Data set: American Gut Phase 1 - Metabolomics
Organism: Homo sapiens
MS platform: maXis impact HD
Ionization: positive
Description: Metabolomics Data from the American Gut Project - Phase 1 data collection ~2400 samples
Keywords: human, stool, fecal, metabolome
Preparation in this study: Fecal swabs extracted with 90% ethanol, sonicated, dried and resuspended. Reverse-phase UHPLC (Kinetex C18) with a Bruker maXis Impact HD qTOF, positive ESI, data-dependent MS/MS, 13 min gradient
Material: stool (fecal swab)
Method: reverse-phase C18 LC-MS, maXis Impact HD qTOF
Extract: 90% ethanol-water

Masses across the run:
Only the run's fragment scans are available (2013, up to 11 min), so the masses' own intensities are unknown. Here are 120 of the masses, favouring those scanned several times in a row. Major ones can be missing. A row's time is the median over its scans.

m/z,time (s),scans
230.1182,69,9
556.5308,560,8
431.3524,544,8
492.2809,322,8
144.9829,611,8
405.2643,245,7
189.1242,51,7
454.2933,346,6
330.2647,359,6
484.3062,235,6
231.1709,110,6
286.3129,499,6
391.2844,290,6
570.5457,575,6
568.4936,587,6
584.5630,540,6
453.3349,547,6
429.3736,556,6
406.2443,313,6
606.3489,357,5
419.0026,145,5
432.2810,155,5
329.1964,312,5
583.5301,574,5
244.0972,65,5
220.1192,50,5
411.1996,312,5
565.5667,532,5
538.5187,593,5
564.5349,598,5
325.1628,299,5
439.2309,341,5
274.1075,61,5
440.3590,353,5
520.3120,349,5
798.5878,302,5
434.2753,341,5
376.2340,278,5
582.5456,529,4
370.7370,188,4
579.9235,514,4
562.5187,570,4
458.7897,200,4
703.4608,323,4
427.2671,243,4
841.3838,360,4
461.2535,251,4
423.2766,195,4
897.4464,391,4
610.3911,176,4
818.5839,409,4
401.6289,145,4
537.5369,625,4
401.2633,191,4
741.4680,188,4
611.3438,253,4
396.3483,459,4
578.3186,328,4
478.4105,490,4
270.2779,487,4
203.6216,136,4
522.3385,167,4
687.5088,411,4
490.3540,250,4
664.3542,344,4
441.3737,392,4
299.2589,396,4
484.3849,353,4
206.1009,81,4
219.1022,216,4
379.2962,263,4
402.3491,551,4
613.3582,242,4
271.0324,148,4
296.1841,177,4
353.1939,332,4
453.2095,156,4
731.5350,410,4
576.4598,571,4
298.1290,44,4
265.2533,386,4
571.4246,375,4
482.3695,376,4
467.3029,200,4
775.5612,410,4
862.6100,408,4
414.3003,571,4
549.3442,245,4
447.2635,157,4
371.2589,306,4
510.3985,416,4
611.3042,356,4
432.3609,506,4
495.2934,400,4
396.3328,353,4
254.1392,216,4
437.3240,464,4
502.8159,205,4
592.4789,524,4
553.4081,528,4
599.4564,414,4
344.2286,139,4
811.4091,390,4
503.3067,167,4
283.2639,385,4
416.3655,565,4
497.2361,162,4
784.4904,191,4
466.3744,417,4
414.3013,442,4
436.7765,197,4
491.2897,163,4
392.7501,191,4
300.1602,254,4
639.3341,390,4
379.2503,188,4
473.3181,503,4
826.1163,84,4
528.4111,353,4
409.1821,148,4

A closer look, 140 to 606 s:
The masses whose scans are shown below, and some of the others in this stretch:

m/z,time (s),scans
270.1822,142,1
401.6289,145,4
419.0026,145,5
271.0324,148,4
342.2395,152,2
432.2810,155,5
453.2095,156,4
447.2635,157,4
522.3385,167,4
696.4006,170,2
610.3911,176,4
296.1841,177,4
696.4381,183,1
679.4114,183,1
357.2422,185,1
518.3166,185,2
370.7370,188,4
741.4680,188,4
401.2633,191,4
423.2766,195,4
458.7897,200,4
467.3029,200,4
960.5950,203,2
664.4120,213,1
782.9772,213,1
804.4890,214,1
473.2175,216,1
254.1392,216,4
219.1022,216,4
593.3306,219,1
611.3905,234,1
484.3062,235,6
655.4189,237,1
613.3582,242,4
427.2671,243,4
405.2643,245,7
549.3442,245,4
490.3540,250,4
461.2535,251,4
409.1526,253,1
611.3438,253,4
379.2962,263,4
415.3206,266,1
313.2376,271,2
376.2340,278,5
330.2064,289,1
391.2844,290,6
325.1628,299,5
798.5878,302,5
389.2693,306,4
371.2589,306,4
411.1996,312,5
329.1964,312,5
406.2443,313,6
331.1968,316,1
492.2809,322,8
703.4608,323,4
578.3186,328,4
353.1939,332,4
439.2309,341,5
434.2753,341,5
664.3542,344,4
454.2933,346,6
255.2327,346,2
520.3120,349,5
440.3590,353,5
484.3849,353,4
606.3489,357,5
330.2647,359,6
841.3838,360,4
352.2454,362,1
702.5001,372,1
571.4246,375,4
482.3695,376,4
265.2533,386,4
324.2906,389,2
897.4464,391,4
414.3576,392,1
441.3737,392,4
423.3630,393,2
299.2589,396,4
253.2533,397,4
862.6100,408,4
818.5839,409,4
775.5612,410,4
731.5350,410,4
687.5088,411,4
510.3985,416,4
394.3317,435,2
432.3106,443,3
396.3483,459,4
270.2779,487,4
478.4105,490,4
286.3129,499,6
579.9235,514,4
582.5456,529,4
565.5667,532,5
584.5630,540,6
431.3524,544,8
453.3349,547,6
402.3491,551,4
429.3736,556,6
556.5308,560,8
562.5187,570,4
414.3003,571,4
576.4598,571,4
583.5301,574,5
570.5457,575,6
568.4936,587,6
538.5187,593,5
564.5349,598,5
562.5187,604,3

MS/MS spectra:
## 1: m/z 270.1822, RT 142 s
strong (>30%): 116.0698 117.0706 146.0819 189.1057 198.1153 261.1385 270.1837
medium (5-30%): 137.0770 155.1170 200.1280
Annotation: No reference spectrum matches. No confident formula. Low-mass fragments fit 116.0698 C5H10NO2+.

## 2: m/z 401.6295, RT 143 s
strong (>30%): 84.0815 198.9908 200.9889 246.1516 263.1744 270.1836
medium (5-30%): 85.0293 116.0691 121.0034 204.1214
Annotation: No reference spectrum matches. No confident formula. Low-mass fragments fit 84.0815 C5H10N+.

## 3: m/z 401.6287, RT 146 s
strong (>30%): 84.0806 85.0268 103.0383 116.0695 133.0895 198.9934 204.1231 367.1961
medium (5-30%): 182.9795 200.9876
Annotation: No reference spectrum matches. No confident formula. Low-mass fragments fit 116.0695 C5H10NO2+, 103.0383 C4H7O3+, 84.0806 C5H10N+.

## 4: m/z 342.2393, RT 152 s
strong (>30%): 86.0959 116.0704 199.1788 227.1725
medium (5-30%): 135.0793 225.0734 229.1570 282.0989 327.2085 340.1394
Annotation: Likely formula C17H31N3O4 ([M+H]+, ion C17H32N3O4+).

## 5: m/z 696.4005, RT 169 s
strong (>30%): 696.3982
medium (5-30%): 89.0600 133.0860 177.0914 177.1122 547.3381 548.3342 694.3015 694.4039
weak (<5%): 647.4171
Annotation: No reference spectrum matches. No confident formula. Low-mass fragments fit 89.0600 C4H9O2+.

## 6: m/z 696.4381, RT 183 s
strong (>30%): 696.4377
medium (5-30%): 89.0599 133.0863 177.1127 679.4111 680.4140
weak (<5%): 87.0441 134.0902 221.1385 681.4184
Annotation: [M+NH4]+ of C30H62O16, probably HO-PEG15-OH, OCCOCCOCCOCCOCCOCCOCCOCCOCCOCCOCCOCCOCCOCCOCCO.
Chance of each structure for C30H62O16 [M+NH4]+: HO-PEG15-OH, OCCOCCOCCOCCOCCOCCOCCOCCOCCOCCOCCOCCOCCOCCOCCO, p=0.76; something else, p=0.24
Peak assignments: 87.0441 C4H7O2+; 89.0599 C4H9O2+ from *CCOCCO; 177.1127 C8H17O4+ from *CCOCCOCCOCCO; 221.1385 C10H21O5+ from *CCOCCOCCOCCOCCO; 679.4111 C30H63O16+ loss of NH3; 696.4377 C30H66NO16+ precursor

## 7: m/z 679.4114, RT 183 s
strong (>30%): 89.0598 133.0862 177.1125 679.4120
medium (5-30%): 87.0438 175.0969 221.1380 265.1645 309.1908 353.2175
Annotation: Comes out with scan 6, and together they fit one molecule, C30H62O16, as [M+NH4]+ there and [M+H]+ here. So this ion is probably C30H63O16+.
Peak assignments: 87.0438 C4H7O2+; 89.0598 C4H9O2+; 175.0969 C8H15O4+; 177.1125 C8H17O4+; 221.1380 C10H21O5+; 265.1645 C12H25O6+; 309.1908 C14H29O7+; 353.2175 C16H33O8+; 679.4120 C30H63O16+ precursor

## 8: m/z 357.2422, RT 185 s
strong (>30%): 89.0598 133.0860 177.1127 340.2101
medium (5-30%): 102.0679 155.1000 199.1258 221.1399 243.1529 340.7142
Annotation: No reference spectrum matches. No confident formula. Low-mass fragments fit 89.0598 C4H9O2+.

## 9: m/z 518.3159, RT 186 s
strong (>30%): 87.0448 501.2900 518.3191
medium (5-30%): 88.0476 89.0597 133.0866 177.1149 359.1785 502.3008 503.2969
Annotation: Likely formula C22H44O12 ([M+NH4]+, ion C22H48NO12+).
Chance of each structure for C22H44O12 [M+NH4]+: CC(=O)OCCOCCOCCOCCOCCOCCOCCOCCOCCOCCO (in silico), p=0.11; COC(=O)CCOCCOCCOCCOCCOCCOCCOCCOCCOCCO, p=0.08; something else, p=0.81
Peak assignments: 87.0448 C4H7O2+; 89.0597 C4H9O2+; 501.2900 C22H45O12+ loss of NH3; 518.3191 C22H48NO12+ precursor

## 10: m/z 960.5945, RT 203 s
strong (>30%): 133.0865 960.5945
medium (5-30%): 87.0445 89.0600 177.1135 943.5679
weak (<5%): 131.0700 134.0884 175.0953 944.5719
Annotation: Ion formula C42H90NO22+; adduct and structure open. Class: Organooxygen compounds.
Peak assignments: 87.0445 C4H7O2+; 89.0600 C4H9O2+; 131.0700 C6H11O3+; 175.0953 C8H15O4+; 177.1135 C11H15NO+•; 943.5679 C42H87O22+ loss of NH3; 960.5945 C42H90NO22+ precursor

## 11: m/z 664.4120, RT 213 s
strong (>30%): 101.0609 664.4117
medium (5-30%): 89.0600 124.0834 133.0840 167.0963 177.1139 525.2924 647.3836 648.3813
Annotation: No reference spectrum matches. No confident formula. Losses from the precursor: NH3 to 647.3836. Low-mass fragments fit 89.0600 C4H9O2+.

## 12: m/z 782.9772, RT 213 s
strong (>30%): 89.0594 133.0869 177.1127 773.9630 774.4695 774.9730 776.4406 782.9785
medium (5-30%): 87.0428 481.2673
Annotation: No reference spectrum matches. No confident formula. Low-mass fragments fit 89.0594 C4H9O2+.

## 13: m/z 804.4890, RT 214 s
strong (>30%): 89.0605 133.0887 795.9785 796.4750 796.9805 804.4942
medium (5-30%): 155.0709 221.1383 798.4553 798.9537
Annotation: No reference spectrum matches. No confident formula. Low-mass fragments fit 155.0709 C8H11O3+, 89.0605 C4H9O2+.

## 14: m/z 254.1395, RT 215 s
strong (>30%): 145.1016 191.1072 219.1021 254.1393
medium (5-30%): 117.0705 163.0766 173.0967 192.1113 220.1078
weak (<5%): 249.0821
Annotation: [M+NH4]+ of C13H16O4, probably Ibuprofen carboxy acid, CC(Cc1ccc(C(C)C(=O)O)cc1)C(=O)O. Class: Phenylpropanoic acids.
Chance of each structure for C13H16O4 [M+NH4]+: Ibuprofen carboxy acid, CC(Cc1ccc(C(C)C(=O)O)cc1)C(=O)O, p=0.89; something else, p=0.11
Peak assignments: 117.0705 C9H9+; 145.1016 C11H13+; 173.0967 C12H13O+; 191.1072 C12H15O2+ loss of CH5NO2; 219.1021 C13H15O3+ loss of H2O + NH3; 254.1393 C13H20NO4+ precursor

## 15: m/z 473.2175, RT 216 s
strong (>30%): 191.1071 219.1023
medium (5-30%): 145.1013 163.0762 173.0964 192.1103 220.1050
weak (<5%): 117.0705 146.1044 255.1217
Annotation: Appears at about the same time as scan 14, and the two masses fit one molecule, C13H16O4, as [M+NH4]+ there and [2M+H]+ here. So this ion is probably C26H33O8+.
Peak assignments: 145.1013 C11H13+; 173.0964 C12H13O+; 191.1071 C12H15O2+; 219.1023 C13H15O3+

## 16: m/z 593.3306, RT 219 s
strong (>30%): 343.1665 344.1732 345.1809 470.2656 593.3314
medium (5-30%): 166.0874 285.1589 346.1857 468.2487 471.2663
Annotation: Likely formula C33H44N4O6 ([M+H]+, ion C33H45N4O6+).
Chance of each structure for C33H44N4O6 [M+H]+: Urobilinogen, CCC1=C(C)C(Cc2[nH]c(Cc3[nH]c(CC4NC(=O)C(C)=C4CC)c(C)c3CCC(=O)O)c(CCC(=O)O)c2C)NC1=O, p=0.49; CCC1=C(C)C(Cc2[nH]c(Cc3[nH]c(CC4NC(=O)C(CC)=C4C)c(C)c3CCC(=O)O)c(CCC(=O)O)c2C)NC1=O, p=0.03; CCC=C(C)C(Cc1[nH]c(C=C2N=C(CC3NC(=O)C(C)=C3CC)C(C)=C2CCC(=O)O)c(CCC(=O)O)c1C)NC=O, p=0.03; something else, p=0.45
Peak assignments: 285.1589 C17H21N2O2+; 345.1809 C19H25N2O4+; 468.2487 C26H34N3O5+; 593.3314 C33H45N4O6+ precursor

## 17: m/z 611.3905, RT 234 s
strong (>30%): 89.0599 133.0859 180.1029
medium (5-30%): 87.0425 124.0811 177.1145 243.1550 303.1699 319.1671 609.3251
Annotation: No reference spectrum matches. No confident formula. Low-mass fragments fit 89.0599 C4H9O2+.

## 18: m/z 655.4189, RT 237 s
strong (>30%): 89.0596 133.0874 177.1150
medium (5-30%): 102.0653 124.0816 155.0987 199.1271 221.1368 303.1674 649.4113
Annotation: Ion formula probably C27H63N2O15+. Another ion of the same compound would help confirm this.
Peak assignments: 89.0596 C4H9O2+; 177.1150 C11H15NO+•; 221.1368 C10H21O5+

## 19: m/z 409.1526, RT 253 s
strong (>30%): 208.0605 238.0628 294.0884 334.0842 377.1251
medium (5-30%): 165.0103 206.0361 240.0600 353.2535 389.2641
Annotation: [M+H]+ of C20H25ClN2O5. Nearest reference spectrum amlodipine, CCOC(=O)C1=C(COCCN)NC(C)=C(C(=O)OC)C1c1ccccc1Cl; the fit is partial, so an isomer is as likely. Ambiguous: CCOC(=O)C1=C(COCCN)N=C(C)C(C(=O)OC)C1c1ccccc1Cl fits too.
Peak assignments: 165.0103 C9H6ClO+; 206.0361 C11H9ClNO+; 208.0605 C10H10NO4+; 238.0628 C12H13ClNO2+; 294.0884 C15H17ClNO3+; 334.0842 C17H17ClNO4+ loss of C3H9NO; 377.1251 C19H22ClN2O4+ loss of CH4O

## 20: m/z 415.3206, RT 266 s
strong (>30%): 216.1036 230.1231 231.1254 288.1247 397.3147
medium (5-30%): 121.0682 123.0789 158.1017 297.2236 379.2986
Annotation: Ion formula probably C27H43O3+. Much of the strong signal is not assigned to this ion.

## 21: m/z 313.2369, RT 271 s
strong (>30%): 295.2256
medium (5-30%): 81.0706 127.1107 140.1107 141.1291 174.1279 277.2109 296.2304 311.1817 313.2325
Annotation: Ion formula C18H33O4+; adduct and structure open.
Peak assignments: 81.0706 C6H9+; 127.1107 C8H15O+; 295.2256 C18H31O3+ loss of H2O

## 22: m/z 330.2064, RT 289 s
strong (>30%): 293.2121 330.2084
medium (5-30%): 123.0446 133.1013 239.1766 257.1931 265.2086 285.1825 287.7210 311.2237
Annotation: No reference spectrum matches. No confident formula. Low-mass fragments fit 123.0446 C7H7O2+.

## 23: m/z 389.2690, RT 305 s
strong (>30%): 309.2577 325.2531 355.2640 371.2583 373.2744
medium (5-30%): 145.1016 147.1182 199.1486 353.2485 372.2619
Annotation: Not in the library, but it fragments like methyl (3alpha)-3-hydroxy-12-oxocholan-24-oate (COC(=O)CCC(C)C1CCC2C3CCC4CC(O)CCC4(C)C3CC(=O)C12C) offset by -16.0313 = -CH4. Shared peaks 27, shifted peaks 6. Likely C24H36O4, observed as [M+H]+. Treat the relationship as a lead only.
Peak assignments: 145.1016 C11H13+; 199.1486 C15H19+; 309.2577 C23H33+ loss of CH4O4; 353.2485 C24H33O2+ loss of 2 H2O; 371.2583 C24H35O3+ loss of H2O

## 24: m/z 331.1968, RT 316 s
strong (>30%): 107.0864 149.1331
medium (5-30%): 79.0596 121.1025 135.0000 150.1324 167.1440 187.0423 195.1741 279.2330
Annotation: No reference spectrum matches. No confident formula.

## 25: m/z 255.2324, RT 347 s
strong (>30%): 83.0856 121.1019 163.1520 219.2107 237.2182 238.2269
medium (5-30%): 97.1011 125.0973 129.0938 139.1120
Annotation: Ion formula C16H31O2+; adduct and structure open.
Peak assignments: 83.0856 C6H11+; 97.1011 C7H13+; 121.1019 C9H13+; 139.1120 C9H15O+; 219.2107 C16H27+ loss of 2 H2O

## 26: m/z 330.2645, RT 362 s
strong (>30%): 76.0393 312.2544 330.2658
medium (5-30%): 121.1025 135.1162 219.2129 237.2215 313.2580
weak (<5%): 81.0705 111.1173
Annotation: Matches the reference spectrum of 3-hydroxyhexadecanoyl glycine. Formula C18H35NO4, ion [M+H]+, structure CCCCCCCCCCCCCC(O)CC(=O)NCC(=O)O. The spectrum does not place double bonds or branches.
Peak assignments: 76.0393 C2H6NO2+; 81.0705 C6H9+; 111.1173 C8H15+; 135.1162 C10H15+; 237.2215 C16H29O+ loss of C2H7NO3; 312.2544 C18H34NO3+ loss of H2O; 330.2658 C18H36NO4+ precursor

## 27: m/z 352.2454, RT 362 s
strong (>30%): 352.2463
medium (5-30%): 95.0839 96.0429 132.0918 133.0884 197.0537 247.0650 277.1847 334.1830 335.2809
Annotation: Elutes with scan 26, and the two masses fit one molecule, C18H35NO4, as [M+H]+ there and [M+Na]+ here. So this ion is probably C18H35NNaO4+.

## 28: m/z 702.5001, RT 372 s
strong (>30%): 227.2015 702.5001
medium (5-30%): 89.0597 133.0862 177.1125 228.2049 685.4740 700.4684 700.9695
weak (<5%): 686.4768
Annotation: Likely formula C34H68O13 ([M+NH4]+, ion C34H72NO13+).
Chance of each structure for C34H68O13 [M+NH4]+: CCCCCCCCCCCC(=O)OCCOCCOCCOCCOCCOCCOCCOCCOCCOCCOCCO, p=0.44; something else, p=0.56
Peak assignments: 89.0597 C4H9O2+; 177.1125 C8H17O4+; 227.2015 C14H27O2+; 685.4740 C34H69O13+ loss of NH3; 702.5001 C34H72NO13+ precursor

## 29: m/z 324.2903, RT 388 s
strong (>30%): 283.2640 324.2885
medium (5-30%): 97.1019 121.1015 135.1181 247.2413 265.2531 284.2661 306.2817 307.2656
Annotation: Ion formula probably C20H38NO2+.
Peak assignments: 97.1019 C7H13+; 121.1015 C9H13+; 247.2413 C18H31+ loss of C2H7NO2; 265.2531 C18H33O+ loss of C2H5NO; 283.2640 C18H35O2+ loss of C2H3N; 324.2885 C20H38NO2+ precursor

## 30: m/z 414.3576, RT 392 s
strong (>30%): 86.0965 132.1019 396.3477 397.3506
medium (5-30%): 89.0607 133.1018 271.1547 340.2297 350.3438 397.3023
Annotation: Ion formula probably C24H48NO4+. Another ion of the same compound would help confirm this.
Peak assignments: 86.0965 C5H12N+; 132.1019 C6H14NO2+; 396.3477 C24H46NO3+ loss of H2O

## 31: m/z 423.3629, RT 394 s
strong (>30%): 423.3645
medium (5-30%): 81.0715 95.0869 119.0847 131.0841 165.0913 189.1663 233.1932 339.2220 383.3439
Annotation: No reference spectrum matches. No confident formula. Low-mass fragments fit 119.0847 C9H11+.

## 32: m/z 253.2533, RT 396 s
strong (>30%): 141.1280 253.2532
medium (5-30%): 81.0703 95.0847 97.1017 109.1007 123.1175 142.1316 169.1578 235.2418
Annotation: Ion formula C17H33O+; adduct and structure open.
Peak assignments: 81.0703 C6H9+; 95.0847 C7H11+; 97.1017 C7H13+; 109.1007 C8H13+; 123.1175 C9H15+; 141.1280 C9H17O+; 169.1578 C11H21O+ loss of C6H12; 235.2418 C17H31+ loss of H2O; 253.2532 C17H33O+ precursor

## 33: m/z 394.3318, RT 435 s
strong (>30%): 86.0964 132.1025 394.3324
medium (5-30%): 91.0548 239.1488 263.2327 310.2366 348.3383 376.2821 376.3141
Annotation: Likely formula C24H43NO3 ([M+H]+, ion C24H44NO3+). Class: Carboxylic acids and derivatives.
Peak assignments: 86.0964 C5H12N+; 91.0548 C7H7+; 132.1025 C6H14NO2+; 310.2366 C18H32NO3+ loss of C6H12; 394.3324 C24H44NO3+ precursor

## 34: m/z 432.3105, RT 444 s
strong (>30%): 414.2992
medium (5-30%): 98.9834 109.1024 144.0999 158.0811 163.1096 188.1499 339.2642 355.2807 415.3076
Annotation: Ion formula C26H42NO4+; adduct and structure open.
Peak assignments: 158.0811 C7H12NO3+; 414.2992 C26H40NO3+ loss of H2O; 415.3076 C26H41NO3+•

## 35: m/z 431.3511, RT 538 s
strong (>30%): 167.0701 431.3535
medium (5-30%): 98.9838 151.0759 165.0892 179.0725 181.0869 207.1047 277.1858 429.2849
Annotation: Ion formula C28H47O3+; adduct and structure open.
Peak assignments: 151.0759 C9H11O2+; 167.0701 C9H11O3+; 431.3535 C28H47O3+ precursor

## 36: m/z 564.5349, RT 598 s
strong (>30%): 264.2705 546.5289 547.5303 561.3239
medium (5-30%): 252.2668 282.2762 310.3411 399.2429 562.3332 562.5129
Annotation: Cer 18:1;O2/18:1, C36H69NO3, [M+H]+; ceramide by its class-specific fragments.
Peak assignments: 252.2668 C17H34N+

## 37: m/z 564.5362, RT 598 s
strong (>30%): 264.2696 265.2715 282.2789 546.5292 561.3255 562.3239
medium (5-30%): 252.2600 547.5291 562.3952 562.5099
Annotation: The fragments point to ceramide: Cer 18:1;O2/18:1, C36H69NO3, [M+H]+.
Peak assignments: 264.2696 C18H34N+; 282.2789 C18H36NO+

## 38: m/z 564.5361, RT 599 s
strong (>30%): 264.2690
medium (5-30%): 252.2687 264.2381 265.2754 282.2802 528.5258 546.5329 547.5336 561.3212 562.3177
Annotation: Fragments are those of a ceramide. Mass fits Cer 18:1;O2/18:1, C36H69NO3, as [M+H]+.
Peak assignments: 252.2687 C17H34N+; 264.2690 C18H34N+; 282.2802 C18H36NO+

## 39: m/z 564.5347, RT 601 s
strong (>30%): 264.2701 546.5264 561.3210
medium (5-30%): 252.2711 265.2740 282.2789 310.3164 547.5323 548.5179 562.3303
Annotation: [M+H]+ of Cer 18:1;O2/18:1, C36H69NO3 (rule-based lipid annotation).
Peak assignments: 282.2789 C18H36NO+; 546.5264 C36H68NO2+ loss of H2O

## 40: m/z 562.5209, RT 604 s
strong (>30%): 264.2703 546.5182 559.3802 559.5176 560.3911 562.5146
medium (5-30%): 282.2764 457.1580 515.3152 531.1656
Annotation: The fragments point to ceramide: Cer 18:1;O2/18:2, C36H67NO3, [M+H]+.

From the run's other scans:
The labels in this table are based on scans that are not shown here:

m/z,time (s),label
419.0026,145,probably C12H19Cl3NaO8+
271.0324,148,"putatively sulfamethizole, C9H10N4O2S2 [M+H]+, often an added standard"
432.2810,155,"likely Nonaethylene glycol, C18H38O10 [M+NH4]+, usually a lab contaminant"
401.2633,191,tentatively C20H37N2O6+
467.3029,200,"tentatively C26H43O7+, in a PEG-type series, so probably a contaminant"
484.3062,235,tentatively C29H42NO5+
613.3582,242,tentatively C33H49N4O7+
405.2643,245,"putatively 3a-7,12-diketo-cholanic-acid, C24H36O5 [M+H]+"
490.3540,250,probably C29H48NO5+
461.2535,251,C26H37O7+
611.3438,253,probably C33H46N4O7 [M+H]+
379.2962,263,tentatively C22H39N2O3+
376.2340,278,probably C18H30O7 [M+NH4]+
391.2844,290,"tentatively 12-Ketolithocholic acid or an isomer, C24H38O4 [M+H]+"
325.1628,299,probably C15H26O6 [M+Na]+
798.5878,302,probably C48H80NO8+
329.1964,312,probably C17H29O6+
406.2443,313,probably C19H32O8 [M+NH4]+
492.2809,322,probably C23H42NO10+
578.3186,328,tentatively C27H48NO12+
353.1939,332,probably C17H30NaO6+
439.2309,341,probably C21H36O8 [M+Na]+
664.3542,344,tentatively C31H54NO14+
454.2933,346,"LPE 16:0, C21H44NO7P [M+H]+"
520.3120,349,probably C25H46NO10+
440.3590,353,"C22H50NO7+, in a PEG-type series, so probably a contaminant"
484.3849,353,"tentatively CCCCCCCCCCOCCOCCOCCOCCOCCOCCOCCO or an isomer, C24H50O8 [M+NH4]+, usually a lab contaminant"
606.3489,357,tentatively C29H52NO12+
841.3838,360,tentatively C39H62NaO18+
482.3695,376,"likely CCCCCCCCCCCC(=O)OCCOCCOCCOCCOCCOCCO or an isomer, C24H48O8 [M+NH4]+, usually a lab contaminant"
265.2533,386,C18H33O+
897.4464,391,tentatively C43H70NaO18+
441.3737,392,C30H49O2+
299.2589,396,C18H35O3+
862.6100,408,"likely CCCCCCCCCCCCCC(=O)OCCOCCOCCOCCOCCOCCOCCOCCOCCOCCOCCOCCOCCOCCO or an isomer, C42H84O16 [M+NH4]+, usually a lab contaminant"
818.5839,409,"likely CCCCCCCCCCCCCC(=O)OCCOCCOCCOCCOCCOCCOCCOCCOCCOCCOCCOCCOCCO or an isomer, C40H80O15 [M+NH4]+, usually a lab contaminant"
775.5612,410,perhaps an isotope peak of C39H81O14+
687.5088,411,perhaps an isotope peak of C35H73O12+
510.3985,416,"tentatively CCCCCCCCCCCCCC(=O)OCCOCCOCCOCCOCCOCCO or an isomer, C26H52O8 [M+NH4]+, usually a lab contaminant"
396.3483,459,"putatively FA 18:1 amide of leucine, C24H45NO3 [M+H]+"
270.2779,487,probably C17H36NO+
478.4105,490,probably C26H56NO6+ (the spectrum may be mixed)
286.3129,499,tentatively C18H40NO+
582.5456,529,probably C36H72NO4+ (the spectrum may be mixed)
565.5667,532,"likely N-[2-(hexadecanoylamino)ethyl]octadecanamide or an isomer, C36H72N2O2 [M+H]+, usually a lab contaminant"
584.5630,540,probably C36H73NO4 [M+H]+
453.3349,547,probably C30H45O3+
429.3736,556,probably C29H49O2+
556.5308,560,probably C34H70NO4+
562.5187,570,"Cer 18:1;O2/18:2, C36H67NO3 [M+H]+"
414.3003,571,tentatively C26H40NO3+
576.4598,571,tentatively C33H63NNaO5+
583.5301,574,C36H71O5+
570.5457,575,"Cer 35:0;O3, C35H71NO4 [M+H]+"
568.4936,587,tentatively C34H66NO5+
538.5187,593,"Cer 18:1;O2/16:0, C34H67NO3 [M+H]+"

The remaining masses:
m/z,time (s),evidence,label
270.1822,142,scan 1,no label
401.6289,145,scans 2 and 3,no label
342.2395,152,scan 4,probably C17H31N3O4 [M+H]+
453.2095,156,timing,"probably [M+K]+ of the molecule that gives 432.2810 (likely Nonaethylene glycol), usually a lab contaminant"
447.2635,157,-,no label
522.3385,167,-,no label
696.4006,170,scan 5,no label
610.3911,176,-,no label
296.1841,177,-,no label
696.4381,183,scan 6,"likely HO-PEG15-OH, C30H62O16 [M+NH4]+, usually a lab contaminant"
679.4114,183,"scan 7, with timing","probably [M+H]+ of the molecule that gives 696.4381 (likely HO-PEG15-OH), usually a lab contaminant"
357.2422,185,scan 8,no label
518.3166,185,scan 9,probably C22H44O12 [M+NH4]+
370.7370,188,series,"likely an ethoxylated polymer, one of a series with steps of C2H4O"
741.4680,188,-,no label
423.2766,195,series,"likely an ethoxylated polymer, one of a series with steps of C2H4O"
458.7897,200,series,"likely an ethoxylated polymer, one of a series with steps of C2H4O"
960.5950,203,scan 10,"C42H90NO22+, in a PEG-type series, so probably a contaminant"
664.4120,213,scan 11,no label
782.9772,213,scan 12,no label
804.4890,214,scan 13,no label
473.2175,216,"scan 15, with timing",probably [2M+H]+ of the molecule that gives 254.1392 (likely Ibuprofen carboxy acid)
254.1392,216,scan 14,"likely Ibuprofen carboxy acid, C13H16O4 [M+NH4]+"
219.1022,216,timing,probably [M+H-H2O]+ of the molecule that gives 254.1392 (likely Ibuprofen carboxy acid)
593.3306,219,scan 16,probably C33H44N4O6 [M+H]+
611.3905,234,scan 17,no label
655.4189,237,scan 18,tentatively C27H63N2O15+
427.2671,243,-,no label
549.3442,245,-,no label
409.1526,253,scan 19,"tentatively amlodipine or an isomer, C20H25ClN2O5 [M+H]+"
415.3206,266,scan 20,tentatively C27H43O3+ (the spectrum may be mixed)
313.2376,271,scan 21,C18H33O4+
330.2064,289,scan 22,no label
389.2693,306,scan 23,probably C24H36O4 [M+H]+
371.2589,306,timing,probably [M+H-H2O]+ of the molecule that gives 389.2693 (C24H36O4)
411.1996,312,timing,probably [M+Na]+ of the molecule that gives 406.2443 (C19H32O8)
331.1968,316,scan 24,no label
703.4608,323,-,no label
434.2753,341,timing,probably [M+NH4]+ of the molecule that gives 439.2309 (C21H36O8)
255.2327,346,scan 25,C16H31O2+
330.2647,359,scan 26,"putatively 3-hydroxyhexadecanoyl glycine or an isomer, C18H35NO4 [M+H]+"
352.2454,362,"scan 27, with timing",probably [M+Na]+ of the molecule that gives 330.2647 (putatively 3-hydroxyhexadecanoyl glycine or an isomer)
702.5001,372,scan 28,probably C34H68O13 [M+NH4]+
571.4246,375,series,"likely an ethoxylated polymer, one of a series with steps of C2H4O"
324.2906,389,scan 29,tentatively C20H38NO2+
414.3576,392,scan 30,tentatively C24H48NO4+
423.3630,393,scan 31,no label
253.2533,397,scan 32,C17H33O+
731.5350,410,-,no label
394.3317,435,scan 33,probably C24H43NO3 [M+H]+
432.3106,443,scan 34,C26H42NO4+
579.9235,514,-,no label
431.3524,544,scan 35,C28H47O3+
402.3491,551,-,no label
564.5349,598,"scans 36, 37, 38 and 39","Cer 18:1;O2/18:1, C36H69NO3 [M+H]+"
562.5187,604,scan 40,"Cer 18:1;O2/18:2, C36H67NO3 [M+H]+"

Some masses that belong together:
- At 155 s, 2 masses probably come from one molecule, likely Nonaethylene glycol (C18H38O10), usually a lab contaminant: 432.2810 [M+NH4]+ and 453.2095 [M+K]+.
- At 183 s, 2 masses probably come from one molecule, likely HO-PEG15-OH (C30H62O16), usually a lab contaminant: 696.4381 [M+NH4]+ and 679.4114 [M+H]+.
- At 216 s, 3 masses probably come from one molecule, likely Ibuprofen carboxy acid (C13H16O4): 254.1392 [M+NH4]+, 219.1022 [M+H-H2O]+ and 473.2175 [2M+H]+.
- At 306 s, 2 masses probably come from one molecule, C24H36O4: 389.2693 [M+H]+ and 371.2589 [M+H-H2O]+.
- At 313 s, 2 masses probably come from one molecule, C19H32O8: 406.2443 [M+NH4]+ and 411.1996 [M+Na]+.
- At 341 s, 2 masses probably come from one molecule, C21H36O8: 439.2309 [M+Na]+ and 434.2753 [M+NH4]+.
- At 359 s, 2 masses probably come from one molecule, putatively 3-hydroxyhexadecanoyl glycine or an isomer (C18H35NO4): 330.2647 [M+H]+ and 352.2454 [M+Na]+.